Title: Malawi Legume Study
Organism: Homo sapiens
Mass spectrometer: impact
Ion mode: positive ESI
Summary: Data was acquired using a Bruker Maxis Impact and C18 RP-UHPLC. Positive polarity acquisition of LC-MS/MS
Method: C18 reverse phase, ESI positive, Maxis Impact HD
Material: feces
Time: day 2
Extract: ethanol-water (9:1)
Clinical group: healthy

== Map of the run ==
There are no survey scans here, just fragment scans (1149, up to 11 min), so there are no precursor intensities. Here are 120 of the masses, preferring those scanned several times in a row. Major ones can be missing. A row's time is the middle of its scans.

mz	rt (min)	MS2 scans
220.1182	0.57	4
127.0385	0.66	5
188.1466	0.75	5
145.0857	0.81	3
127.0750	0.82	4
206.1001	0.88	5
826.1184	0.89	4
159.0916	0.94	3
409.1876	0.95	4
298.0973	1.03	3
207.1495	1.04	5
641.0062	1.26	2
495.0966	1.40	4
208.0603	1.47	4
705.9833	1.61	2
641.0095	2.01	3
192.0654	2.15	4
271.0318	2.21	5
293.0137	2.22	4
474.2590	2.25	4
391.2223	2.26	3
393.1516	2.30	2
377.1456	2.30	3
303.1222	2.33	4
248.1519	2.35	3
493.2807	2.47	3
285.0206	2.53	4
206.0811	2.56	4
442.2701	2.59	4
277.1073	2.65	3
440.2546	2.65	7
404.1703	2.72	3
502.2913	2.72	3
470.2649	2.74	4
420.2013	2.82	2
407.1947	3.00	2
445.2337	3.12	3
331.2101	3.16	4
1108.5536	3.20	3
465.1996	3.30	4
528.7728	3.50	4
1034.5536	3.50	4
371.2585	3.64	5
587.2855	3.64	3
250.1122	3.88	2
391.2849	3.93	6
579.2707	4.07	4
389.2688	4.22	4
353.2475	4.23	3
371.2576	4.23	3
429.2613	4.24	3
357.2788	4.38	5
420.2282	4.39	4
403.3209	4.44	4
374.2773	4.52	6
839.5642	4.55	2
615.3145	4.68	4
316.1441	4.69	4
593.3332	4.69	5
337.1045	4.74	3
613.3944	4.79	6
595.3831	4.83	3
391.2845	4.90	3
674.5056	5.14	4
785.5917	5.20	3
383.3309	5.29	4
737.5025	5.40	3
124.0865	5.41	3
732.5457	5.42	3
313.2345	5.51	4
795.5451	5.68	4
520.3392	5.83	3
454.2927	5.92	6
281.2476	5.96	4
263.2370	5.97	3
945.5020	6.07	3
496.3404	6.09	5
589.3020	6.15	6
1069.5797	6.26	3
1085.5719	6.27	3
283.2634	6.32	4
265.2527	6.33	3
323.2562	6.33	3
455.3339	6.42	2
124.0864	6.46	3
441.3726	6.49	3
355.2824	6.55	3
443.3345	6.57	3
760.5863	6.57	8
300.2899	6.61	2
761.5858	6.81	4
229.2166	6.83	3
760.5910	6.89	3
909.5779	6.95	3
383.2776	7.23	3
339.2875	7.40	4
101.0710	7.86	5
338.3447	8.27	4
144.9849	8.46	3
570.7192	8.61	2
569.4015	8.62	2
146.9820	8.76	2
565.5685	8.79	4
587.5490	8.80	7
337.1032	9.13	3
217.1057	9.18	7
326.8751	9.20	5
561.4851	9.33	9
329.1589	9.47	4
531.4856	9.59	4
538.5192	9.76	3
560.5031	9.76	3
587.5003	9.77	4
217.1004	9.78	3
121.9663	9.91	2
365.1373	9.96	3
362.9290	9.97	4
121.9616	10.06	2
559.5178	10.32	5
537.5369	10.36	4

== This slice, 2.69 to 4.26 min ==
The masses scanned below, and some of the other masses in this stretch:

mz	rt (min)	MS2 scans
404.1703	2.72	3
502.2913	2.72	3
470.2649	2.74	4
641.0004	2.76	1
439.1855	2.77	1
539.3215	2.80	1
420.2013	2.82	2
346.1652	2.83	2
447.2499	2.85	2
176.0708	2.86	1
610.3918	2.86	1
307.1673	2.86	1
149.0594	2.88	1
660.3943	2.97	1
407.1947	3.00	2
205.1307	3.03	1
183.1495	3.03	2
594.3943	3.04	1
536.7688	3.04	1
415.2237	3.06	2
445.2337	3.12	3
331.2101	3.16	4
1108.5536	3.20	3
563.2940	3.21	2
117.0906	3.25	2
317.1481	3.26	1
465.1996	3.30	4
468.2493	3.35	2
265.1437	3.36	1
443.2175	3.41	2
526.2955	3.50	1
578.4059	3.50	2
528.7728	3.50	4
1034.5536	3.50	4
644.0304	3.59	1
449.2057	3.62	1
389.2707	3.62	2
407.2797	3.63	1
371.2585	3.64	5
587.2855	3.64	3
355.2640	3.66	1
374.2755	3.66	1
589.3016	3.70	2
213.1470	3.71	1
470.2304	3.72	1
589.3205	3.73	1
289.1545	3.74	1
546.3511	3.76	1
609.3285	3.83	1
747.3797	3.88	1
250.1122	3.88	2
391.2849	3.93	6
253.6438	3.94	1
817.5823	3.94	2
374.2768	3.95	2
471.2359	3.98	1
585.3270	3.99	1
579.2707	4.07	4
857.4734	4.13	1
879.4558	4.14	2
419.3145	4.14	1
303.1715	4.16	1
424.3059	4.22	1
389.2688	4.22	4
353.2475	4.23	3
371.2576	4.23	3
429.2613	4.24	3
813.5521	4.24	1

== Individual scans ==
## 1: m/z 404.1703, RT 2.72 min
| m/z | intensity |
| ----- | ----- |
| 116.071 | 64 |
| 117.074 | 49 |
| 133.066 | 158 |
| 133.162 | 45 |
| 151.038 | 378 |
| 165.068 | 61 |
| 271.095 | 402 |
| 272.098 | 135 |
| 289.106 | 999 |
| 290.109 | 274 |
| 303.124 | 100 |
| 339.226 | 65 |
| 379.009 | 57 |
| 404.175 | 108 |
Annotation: Ion formula probably C21H26NO7+. Estimated probability 0.79.
Peak assignments:
404.175: precursor
303.124: C17H19O5+ (loss of C4H7NO2)
289.106: C16H17O5+ (loss of C5H9NO2)
271.095: C16H15O4+ (loss of C5H11NO3)
151.038: C8H7O3+
133.066: C9H9O+
116.071: C5H10NO2+

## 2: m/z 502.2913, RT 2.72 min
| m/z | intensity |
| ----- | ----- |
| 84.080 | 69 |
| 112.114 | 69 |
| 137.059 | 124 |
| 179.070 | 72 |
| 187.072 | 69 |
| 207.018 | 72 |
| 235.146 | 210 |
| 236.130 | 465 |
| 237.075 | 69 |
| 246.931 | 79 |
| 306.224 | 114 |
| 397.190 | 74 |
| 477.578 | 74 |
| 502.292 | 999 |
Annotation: Ion formula probably C27H40N3O6+. A better scan would help confirm this. Estimated probability 0.77.
Peak assignments:
502.292: precursor
306.224: C22H28N+ (loss of C5H12N2O6)
237.075: C12H13O5+
187.072: C7H11N2O4+
179.070: C10H11O3+
84.080: C5H10N+

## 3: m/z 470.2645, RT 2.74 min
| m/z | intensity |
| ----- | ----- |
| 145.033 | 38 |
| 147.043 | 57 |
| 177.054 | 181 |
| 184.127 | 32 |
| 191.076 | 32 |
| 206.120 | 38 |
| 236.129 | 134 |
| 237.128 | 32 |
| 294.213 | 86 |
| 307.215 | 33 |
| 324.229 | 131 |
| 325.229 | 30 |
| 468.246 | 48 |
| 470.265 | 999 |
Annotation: C26H36N3O5+; most likely C26H35N3O5 as [M+H]+. No structure assigned. A better scan would help confirm this. Estimated probability 0.72.
Peak assignments:
470.265: precursor
325.229: C21H29N2O+ (loss of C5H7NO4)
324.229: C17H30N3O3+ (loss of C9H6O2)
307.215: C21H27N2+ (loss of C5H9NO5)
237.128: C17H17O+
236.129: C13H18NO3+
147.043: C9H7O2+

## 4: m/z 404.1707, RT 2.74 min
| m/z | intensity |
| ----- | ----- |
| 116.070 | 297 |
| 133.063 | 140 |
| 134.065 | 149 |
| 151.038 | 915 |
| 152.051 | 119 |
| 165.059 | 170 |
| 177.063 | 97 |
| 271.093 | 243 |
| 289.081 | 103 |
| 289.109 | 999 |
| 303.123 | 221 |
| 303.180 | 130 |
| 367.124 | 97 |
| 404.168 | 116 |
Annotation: Ion formula probably C21H26NO7+. Estimated probability 0.55.
Peak assignments:
404.168: precursor
303.123: C17H19O5+ (loss of C4H7NO2)
152.051: C11H6N+
151.038: C8H7O3+
116.070: C5H10NO2+

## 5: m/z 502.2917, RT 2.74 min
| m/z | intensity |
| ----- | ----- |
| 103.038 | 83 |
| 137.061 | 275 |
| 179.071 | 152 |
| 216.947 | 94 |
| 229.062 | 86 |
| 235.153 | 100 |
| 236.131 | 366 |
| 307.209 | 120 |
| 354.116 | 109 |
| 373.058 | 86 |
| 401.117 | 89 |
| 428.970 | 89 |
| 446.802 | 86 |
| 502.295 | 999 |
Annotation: Ion formula probably C27H40N3O6+. A better scan would help confirm this.

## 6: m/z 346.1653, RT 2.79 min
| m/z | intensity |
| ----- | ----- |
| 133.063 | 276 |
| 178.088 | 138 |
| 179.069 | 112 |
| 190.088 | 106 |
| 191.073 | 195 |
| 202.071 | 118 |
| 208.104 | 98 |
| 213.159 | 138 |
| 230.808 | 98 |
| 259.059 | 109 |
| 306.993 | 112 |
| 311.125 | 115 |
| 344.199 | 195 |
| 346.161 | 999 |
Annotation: No formula scored well. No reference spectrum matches.

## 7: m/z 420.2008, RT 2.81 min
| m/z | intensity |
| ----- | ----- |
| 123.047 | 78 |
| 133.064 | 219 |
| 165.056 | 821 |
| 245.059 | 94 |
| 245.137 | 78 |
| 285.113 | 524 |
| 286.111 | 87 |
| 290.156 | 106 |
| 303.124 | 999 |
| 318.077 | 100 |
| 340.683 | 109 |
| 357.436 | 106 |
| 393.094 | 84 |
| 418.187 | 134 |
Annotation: Ion formula probably C22H30NO7+. Estimated probability 0.80.
Peak assignments:
303.124: C17H19O5+ (loss of C5H11NO2)
290.156: C20H20NO+
285.113: C17H17O4+ (loss of C5H13NO3)
245.137: C12H21O5+ (loss of C10H9NO2)
165.056: C9H9O3+
133.064: C9H9O+

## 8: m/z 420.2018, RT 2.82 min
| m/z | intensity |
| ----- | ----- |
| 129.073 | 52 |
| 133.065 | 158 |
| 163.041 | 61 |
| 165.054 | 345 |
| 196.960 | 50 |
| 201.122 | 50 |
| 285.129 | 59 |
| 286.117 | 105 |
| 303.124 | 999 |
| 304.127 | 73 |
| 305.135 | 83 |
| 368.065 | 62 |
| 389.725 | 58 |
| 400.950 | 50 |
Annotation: Ion formula probably C22H30NO7+. Estimated probability 0.57.
Peak assignments:
303.124: C17H19O5+ (loss of C5H11NO2)
285.129: C21H17O+
165.054: C9H9O3+
133.065: C9H9O+

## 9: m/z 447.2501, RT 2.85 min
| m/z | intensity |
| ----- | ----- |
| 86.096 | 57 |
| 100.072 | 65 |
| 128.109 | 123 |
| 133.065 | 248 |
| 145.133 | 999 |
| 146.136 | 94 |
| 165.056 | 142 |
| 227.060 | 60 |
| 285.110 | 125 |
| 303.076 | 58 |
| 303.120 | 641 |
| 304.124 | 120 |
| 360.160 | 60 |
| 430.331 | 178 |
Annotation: Fragments with one fitting formula: 86.096 C5H12N+. Formula candidates: C24H35N2O6+ 0.17. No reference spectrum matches.

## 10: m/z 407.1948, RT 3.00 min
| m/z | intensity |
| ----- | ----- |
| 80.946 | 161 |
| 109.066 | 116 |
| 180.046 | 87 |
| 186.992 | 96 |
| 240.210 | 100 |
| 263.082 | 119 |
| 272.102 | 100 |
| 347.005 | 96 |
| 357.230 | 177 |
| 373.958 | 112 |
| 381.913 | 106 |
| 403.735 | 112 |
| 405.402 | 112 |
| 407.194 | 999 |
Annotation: Ion formula probably C22H28N2NaO4+. This ion alone may not settle the call.

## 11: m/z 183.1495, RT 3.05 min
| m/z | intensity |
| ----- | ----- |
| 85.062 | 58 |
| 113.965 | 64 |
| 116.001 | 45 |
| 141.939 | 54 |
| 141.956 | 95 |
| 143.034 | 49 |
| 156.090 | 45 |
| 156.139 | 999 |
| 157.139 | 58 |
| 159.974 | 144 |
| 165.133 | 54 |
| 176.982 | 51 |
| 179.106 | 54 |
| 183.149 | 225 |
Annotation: C10H19N2O+; most likely C10H18N2O as [M+H]+. No structure assigned. A better scan would help confirm this. Estimated probability 0.90.
Peak assignments:
183.149: precursor
156.139: C9H18NO+ (loss of HCN)

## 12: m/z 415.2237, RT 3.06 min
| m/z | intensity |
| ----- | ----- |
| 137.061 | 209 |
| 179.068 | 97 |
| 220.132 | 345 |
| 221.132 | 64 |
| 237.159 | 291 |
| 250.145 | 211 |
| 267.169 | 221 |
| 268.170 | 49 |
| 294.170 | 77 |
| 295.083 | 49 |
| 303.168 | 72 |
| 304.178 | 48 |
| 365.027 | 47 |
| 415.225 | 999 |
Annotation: C23H31N2O5+; most likely C23H30N2O5 as [M+H]+. No structure assigned. Estimated probability 0.90. Class: Phenols. A better scan would help confirm this.
Peak assignments:
415.225: precursor
294.170: C16H24NO4+ (loss of C7H7NO)
267.169: C14H23N2O3+ (loss of C9H8O2)
250.145: C14H20NO3+ (loss of C9H11NO2)
237.159: C13H21N2O2+ (loss of C10H10O3)
137.061: C8H9O2+
Candidates for C23H30N2O5 [M+H]+, with the chance of each:
COc1cc(CCC(=O)NCCCCNC(=O)CCc2ccc(O)cc2)ccc1O (in silico) (15%)
not listed (85%)

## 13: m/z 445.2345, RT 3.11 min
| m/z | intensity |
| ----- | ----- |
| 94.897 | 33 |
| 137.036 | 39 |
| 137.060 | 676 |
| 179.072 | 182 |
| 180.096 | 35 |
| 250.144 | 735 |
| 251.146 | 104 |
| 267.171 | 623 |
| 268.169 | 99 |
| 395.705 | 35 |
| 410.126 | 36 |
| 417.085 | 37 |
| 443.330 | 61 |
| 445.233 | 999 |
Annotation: Tentatively JBIR-94, COc1cc(CCC(=O)NCCCCNC(=O)CCc2ccc(O)c(OC)c2)ccc1O (C24H32N2O6, [M+H]+). Estimated probability 0.58. Class: Phenols.
Peak assignments:
445.233: precursor
268.169: C18H22NO+ (loss of C6H11NO5)
267.171: C14H23N2O3+ (loss of C10H10O3)
250.144: C14H20NO3+ (loss of C10H13NO3)
179.072: C10H11O3+
137.060: C8H9O2+
137.036: C6H5N2O2+
Candidates for C24H32N2O6 [M+H]+, with the chance of each:
JBIR-94, COc1cc(CCC(=O)NCCCCNC(=O)CCc2ccc(O)c(OC)c2)ccc1O (58%)
COc1ccc(CCC(=O)NCCCCNC(=O)CCc2ccc(OC)c(O)c2)cc1O (in silico) (3%)
not listed (39%)

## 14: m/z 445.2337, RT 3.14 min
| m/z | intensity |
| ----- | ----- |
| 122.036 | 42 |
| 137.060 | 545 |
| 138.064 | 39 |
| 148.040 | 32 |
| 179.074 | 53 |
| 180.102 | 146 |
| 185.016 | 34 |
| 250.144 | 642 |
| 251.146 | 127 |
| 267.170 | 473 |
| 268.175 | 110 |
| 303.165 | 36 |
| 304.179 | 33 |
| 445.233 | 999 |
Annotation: Tentatively JBIR-94, COc1cc(CCC(=O)NCCCCNC(=O)CCc2ccc(O)c(OC)c2)ccc1O (C24H32N2O6, [M+H]+). Estimated probability 0.51. Class: Phenols.
Peak assignments:
445.233: precursor
267.170: C14H23N2O3+ (loss of C10H10O3)
250.144: C14H20NO3+ (loss of C10H13NO3)
180.102: C10H14NO2+
148.040: C8H6NO2+
137.060: C8H9O2+
Candidates for C24H32N2O6 [M+H]+, with the chance of each:
JBIR-94, COc1cc(CCC(=O)NCCCCNC(=O)CCc2ccc(O)c(OC)c2)ccc1O (51%)
not listed (49%)

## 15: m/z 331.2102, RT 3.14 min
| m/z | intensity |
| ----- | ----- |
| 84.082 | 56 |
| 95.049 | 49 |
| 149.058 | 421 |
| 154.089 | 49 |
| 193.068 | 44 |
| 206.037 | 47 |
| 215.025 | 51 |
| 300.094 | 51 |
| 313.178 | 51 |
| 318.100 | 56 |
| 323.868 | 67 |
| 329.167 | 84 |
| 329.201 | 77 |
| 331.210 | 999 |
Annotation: Fragments with one fitting formula: 84.082 C5H10N+. No formula scored well. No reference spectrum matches.

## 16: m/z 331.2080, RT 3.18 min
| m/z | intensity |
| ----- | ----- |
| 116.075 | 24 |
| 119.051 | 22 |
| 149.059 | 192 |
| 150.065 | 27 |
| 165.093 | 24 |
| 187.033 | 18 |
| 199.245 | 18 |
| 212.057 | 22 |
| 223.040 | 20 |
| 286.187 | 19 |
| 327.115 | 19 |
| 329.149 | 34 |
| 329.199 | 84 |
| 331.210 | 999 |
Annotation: Losses from the precursor: CH3NO to 286.187. No formula scored well. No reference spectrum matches.

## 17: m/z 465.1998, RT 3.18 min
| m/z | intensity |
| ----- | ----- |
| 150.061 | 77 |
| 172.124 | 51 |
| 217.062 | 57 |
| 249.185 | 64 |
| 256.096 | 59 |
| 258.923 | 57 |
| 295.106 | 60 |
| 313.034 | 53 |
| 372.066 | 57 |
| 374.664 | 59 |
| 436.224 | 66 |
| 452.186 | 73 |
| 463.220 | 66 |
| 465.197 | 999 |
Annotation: Ion formula C24H30N2NaO6+; adduct and structure open. This ion alone may not settle the call.

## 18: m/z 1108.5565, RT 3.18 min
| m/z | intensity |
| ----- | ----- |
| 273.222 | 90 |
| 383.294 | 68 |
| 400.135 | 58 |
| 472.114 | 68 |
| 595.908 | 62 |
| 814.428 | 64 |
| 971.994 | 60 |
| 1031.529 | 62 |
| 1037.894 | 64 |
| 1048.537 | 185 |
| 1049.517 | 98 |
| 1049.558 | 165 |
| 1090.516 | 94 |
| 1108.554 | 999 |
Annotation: Ion formula probably C52H86NO24+. A better scan would help confirm this. Estimated probability 0.73.
Peak assignments:
1108.554: precursor
1049.558: C51H85O22+ (loss of CHNO2)
1049.517: C50H81O23+ (loss of C2H5NO)
1048.537: C50H82NO22+ (loss of C2H4O2)
1031.529: C47H83O24+ (loss of C5H3N)
400.135: C28H18NO2+
383.294: C26H39O2+
273.222: C19H29O+

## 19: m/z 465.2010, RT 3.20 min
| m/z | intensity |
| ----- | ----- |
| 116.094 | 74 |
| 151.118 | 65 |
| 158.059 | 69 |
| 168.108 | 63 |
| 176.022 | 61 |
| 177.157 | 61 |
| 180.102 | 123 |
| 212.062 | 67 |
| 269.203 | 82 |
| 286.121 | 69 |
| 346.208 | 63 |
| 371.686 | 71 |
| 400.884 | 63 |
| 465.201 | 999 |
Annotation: Ion formula probably C24H30N2NaO6+. This ion alone may not settle the call.

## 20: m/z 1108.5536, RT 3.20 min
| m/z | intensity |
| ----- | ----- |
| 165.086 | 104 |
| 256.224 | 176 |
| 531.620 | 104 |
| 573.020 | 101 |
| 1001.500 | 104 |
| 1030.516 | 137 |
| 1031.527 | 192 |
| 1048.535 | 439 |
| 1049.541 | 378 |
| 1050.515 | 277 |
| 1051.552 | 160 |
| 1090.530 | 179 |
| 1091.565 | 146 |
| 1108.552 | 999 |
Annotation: Ion formula probably C52H86NO24+. A better scan would help confirm this. Estimated probability 0.73.
Peak assignments:
1108.552: precursor
1050.515: C49H80NO23+ (loss of C3H6O)
1048.535: C50H82NO22+ (loss of C2H4O2)
1031.527: C47H83O24+ (loss of C5H3N)
1030.516: C50H80NO21+ (loss of C2H6O3)
1001.500: C49H77O21+ (loss of C3H9NO3)

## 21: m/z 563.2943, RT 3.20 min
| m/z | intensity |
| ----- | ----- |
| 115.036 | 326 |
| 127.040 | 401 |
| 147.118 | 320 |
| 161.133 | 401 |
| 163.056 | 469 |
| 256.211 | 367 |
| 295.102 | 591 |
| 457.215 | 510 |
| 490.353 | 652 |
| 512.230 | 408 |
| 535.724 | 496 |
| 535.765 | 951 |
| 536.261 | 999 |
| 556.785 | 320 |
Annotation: Fragments with one fitting formula: 161.133 C12H17+. No formula scored well. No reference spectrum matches.

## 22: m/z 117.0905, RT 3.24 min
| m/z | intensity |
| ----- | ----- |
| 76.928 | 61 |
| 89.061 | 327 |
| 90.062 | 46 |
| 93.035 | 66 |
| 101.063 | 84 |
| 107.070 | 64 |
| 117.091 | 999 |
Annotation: Ion formula C6H13O2+; adduct and structure open. A better scan would help confirm this.

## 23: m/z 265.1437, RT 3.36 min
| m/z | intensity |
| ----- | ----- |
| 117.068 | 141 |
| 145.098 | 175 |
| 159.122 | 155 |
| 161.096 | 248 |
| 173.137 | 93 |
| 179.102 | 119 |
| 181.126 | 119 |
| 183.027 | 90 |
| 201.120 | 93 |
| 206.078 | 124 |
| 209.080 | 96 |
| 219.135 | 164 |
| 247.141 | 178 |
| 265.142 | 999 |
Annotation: Ion formula C15H21O4+; adduct and structure open.

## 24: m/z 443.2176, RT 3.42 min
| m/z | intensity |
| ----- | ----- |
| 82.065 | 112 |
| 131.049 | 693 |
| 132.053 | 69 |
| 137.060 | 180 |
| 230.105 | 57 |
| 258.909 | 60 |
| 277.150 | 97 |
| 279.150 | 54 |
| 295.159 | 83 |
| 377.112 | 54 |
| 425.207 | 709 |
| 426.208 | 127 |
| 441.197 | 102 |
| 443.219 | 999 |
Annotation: Ion formula probably C24H31N2O6+. Estimated probability 0.55.
Peak assignments:
443.219: precursor
425.207: C24H29N2O5+ (loss of H2O)
279.150: C18H19N2O+ (loss of C6H12O5)
137.060: C8H9O2+
131.049: C9H7O+
82.065: C5H8N+

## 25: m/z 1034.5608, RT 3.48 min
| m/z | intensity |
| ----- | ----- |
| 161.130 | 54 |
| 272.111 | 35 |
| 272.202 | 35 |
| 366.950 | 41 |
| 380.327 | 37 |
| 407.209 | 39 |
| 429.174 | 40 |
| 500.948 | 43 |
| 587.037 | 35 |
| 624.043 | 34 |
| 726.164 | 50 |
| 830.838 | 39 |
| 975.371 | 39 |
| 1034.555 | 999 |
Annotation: Ion formula C50H84NO21+; adduct and structure open. A better scan would help confirm this.

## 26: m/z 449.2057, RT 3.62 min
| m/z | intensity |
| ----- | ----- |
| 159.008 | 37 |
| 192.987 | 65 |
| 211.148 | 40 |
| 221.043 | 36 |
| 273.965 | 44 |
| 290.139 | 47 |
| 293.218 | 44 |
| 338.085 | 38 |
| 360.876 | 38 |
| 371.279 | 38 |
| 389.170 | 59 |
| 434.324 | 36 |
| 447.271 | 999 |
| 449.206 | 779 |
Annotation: Ion formula probably C24H30N2NaO5+. This ion alone may not settle the call. Much of the strong signal is not assigned to this ion.

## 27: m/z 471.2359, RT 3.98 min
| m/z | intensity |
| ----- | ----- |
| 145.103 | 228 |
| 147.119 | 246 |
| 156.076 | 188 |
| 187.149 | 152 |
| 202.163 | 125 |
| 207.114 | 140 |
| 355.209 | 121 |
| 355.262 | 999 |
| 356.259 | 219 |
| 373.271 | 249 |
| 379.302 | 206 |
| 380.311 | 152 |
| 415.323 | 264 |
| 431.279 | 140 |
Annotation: Ion formula probably C25H36NaO7+.

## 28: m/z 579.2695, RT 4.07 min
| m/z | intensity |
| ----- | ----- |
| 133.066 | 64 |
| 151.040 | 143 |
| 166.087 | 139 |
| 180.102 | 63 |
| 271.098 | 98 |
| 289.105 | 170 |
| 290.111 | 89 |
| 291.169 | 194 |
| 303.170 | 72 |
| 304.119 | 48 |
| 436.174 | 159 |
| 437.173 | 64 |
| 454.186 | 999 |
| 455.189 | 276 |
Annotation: Ion formula probably C32H39N2O8+. Estimated probability 0.51.
Peak assignments:
454.186: C25H28NO7+ (loss of C7H11NO)
436.174: C25H26NO6+ (loss of C7H13NO2)
304.119: C16H18NO5+
303.170: C17H23N2O3+
291.169: C16H23N2O3+
271.098: C16H15O4+
180.102: C10H14NO2+
166.087: C9H12NO2+
151.040: C8H7O3+
133.066: C9H9O+

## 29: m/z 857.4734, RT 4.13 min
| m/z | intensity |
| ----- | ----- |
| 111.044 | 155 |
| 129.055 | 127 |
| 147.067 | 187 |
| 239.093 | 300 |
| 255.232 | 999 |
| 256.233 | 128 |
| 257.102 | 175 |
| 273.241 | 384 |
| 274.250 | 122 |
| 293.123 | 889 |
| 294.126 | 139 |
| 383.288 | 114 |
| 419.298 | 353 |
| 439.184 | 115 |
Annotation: C40H73O19+; most likely C40H72O19 as [M+H]+. No structure assigned. Estimated probability 0.95.
Peak assignments:
439.184: C18H31O12+
293.123: C12H21O8+
273.241: C16H33O3+
257.102: C12H17O6+
255.232: C16H31O2+
239.093: C12H15O5+
147.067: C6H11O4+
129.055: C6H9O3+
111.044: C6H7O2+
Candidates for C40H72O19 [M+H]+, with the chance of each:
Operculinic acid C, CCCCCC(CCCCCCCCCC(=O)O)OC1OC(C)C(O)C(O)C1OC1OC(C)C(OC2OC(C)C(OC3OC(C)C(O)C(O)C3O)C(O)C2O)C(O)C1O (15%)
CCCCCC(CCCCCCCCCC(=O)O)OC1OC(C)C(O)C(O)C1OC1OC(C)C(O)C(O)C1OC1OC(C)C(OC2OC(C)C(O)C(O)C2O)C(O)C1O (8%)
not listed (77%)

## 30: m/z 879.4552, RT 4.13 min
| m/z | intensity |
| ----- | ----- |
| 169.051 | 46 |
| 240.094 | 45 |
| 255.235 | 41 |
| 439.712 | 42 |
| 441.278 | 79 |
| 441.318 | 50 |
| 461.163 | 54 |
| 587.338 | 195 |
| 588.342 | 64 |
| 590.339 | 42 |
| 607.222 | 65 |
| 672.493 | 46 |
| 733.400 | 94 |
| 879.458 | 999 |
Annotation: Comes out with scan 29, and the two masses fit one molecule, C40H72O19, as [M+H]+ there and [M+Na]+ here. From this scan alone: C42H71O19+; most likely C42H70O19 as [M+H]+. No structure assigned. Estimated probability 0.88. Class: Steroids and steroid derivatives. A better scan would help confirm this.
Peak assignments:
879.458: precursor
733.400: C36H61O15+ (loss of C6H10O4)
607.222: C26H39O16+
587.338: C30H51O11+
441.278: C31H37O2+
169.051: C8H9O4+

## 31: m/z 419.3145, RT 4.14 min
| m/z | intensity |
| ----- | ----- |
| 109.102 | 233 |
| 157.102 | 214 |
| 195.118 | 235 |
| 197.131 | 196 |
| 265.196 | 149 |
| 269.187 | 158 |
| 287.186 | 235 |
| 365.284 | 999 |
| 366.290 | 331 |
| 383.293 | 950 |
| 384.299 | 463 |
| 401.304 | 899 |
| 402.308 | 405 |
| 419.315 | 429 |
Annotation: Ion formula C26H43O4+; adduct and structure open. Estimated probability 0.96.
Peak assignments:
419.315: precursor
401.304: C26H41O3+ (loss of H2O)
383.293: C26H39O2+ (loss of 2 H2O)
365.284: C26H37O+ (loss of 3 H2O)
195.118: C15H15+
157.102: C12H13+
109.102: C8H13+
Candidates for C26H42O4 [M+H]+, with the chance of each:
CCC1C(=O)C2C3CCC(C(C)CCC(=O)O)C3(C)CCC2C2(C)CCC(O)CC12 (19%)
CC(CCCCC(=O)O)C1CCC2C3C(=O)CC4CC(O)CCC4(C)C3CCC12C (in silico) (5%)
not listed (76%)

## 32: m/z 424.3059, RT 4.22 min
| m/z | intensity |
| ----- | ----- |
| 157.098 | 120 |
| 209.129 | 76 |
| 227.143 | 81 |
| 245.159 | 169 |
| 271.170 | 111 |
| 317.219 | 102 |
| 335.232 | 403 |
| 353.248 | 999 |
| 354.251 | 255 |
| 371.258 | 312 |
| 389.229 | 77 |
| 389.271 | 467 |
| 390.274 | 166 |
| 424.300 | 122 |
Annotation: C24H42NO5+; most likely C24H38O5 as [M+NH4]+. No structure assigned. Estimated probability 0.93. Class: Steroids and steroid derivatives.
Peak assignments:
389.271: C24H37O4+ (loss of H2O + NH3)
371.258: C24H35O3+ (loss of 2 H2O + NH3)
353.248: C24H33O2+
227.143: C16H19O+

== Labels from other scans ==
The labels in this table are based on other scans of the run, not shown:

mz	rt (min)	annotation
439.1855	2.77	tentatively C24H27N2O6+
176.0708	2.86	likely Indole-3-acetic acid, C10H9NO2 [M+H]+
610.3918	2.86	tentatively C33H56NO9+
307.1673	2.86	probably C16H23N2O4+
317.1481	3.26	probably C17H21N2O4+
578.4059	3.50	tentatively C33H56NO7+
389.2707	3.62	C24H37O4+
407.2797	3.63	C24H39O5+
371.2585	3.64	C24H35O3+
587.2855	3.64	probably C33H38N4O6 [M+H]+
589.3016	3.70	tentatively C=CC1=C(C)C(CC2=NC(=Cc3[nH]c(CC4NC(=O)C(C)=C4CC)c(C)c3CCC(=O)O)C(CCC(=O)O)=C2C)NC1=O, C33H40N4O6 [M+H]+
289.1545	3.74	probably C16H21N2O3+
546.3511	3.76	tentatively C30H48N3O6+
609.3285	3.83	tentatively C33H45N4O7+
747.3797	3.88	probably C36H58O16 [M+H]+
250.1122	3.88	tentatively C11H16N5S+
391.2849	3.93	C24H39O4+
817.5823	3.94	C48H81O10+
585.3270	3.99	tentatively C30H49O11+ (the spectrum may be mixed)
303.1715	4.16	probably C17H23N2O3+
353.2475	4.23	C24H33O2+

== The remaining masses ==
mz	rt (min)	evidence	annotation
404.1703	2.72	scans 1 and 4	tentatively C21H26NO7+
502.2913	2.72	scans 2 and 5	tentatively C27H40N3O6+
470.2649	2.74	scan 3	probably C26H35N3O5 [M+H]+
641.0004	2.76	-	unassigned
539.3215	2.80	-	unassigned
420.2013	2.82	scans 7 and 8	tentatively C22H30NO7+
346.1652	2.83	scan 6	unassigned
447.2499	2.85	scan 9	unassigned
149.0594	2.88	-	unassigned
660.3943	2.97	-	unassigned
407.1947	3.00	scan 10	tentatively C22H28N2NaO4+
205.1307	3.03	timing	probably [M+Na]+ of the molecule that gives 183.1495 (C10H18N2O)
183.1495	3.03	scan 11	probably C10H18N2O [M+H]+
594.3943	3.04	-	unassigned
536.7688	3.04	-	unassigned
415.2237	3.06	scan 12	probably C23H30N2O5 [M+H]+
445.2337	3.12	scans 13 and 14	tentatively JBIR-94, C24H32N2O6 [M+H]+
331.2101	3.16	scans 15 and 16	unassigned
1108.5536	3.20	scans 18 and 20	tentatively C52H86NO24+
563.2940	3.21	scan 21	unassigned
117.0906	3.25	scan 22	probably C6H13O2+
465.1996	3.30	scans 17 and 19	probably C24H30N2NaO6+
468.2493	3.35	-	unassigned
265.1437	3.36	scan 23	probably C15H21O4+
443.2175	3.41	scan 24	tentatively C24H31N2O6+
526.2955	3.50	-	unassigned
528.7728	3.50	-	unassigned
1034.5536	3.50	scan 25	probably C50H84NO21+
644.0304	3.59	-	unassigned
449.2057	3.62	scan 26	tentatively C24H30N2NaO5+ (the spectrum may be mixed)
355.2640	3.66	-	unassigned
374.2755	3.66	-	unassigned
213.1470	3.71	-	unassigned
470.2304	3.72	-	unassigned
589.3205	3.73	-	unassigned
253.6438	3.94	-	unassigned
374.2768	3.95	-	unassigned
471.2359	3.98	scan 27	tentatively C25H36NaO7+
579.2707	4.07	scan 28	tentatively C32H39N2O8+
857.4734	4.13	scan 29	probably C40H72O19 [M+H]+
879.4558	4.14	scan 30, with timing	probably C42H70O19 [M+H]+, though it may just be [M+Na]+ of the molecule that gives 857.4734 (C40H72O19)
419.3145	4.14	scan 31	C26H43O4+
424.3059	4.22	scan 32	probably C24H38O5 [M+NH4]+
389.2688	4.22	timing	probably [M+H-H2O]+ of the molecule that gives 424.3059 (C24H38O5)
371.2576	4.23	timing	probably [M+H-2H2O]+ of the molecule that gives 424.3059 (C24H38O5)
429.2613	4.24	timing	probably [M+Na]+ of the molecule that gives 424.3059 (C24H38O5)
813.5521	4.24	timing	probably [2M+H]+ of the molecule that gives 424.3059 (C24H38O5)

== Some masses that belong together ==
- At 3.03 min, 2 masses probably come from one molecule, C10H18N2O: 183.1495 [M+H]+ and 205.1307 [M+Na]+.
- At 4.22 min, 5 masses probably come from one molecule, C24H38O5: 424.3059 [M+NH4]+, 429.2613 [M+Na]+, 389.2688 [M+H-H2O]+, 371.2576 [M+H-2H2O]+ and 813.5521 [2M+H]+.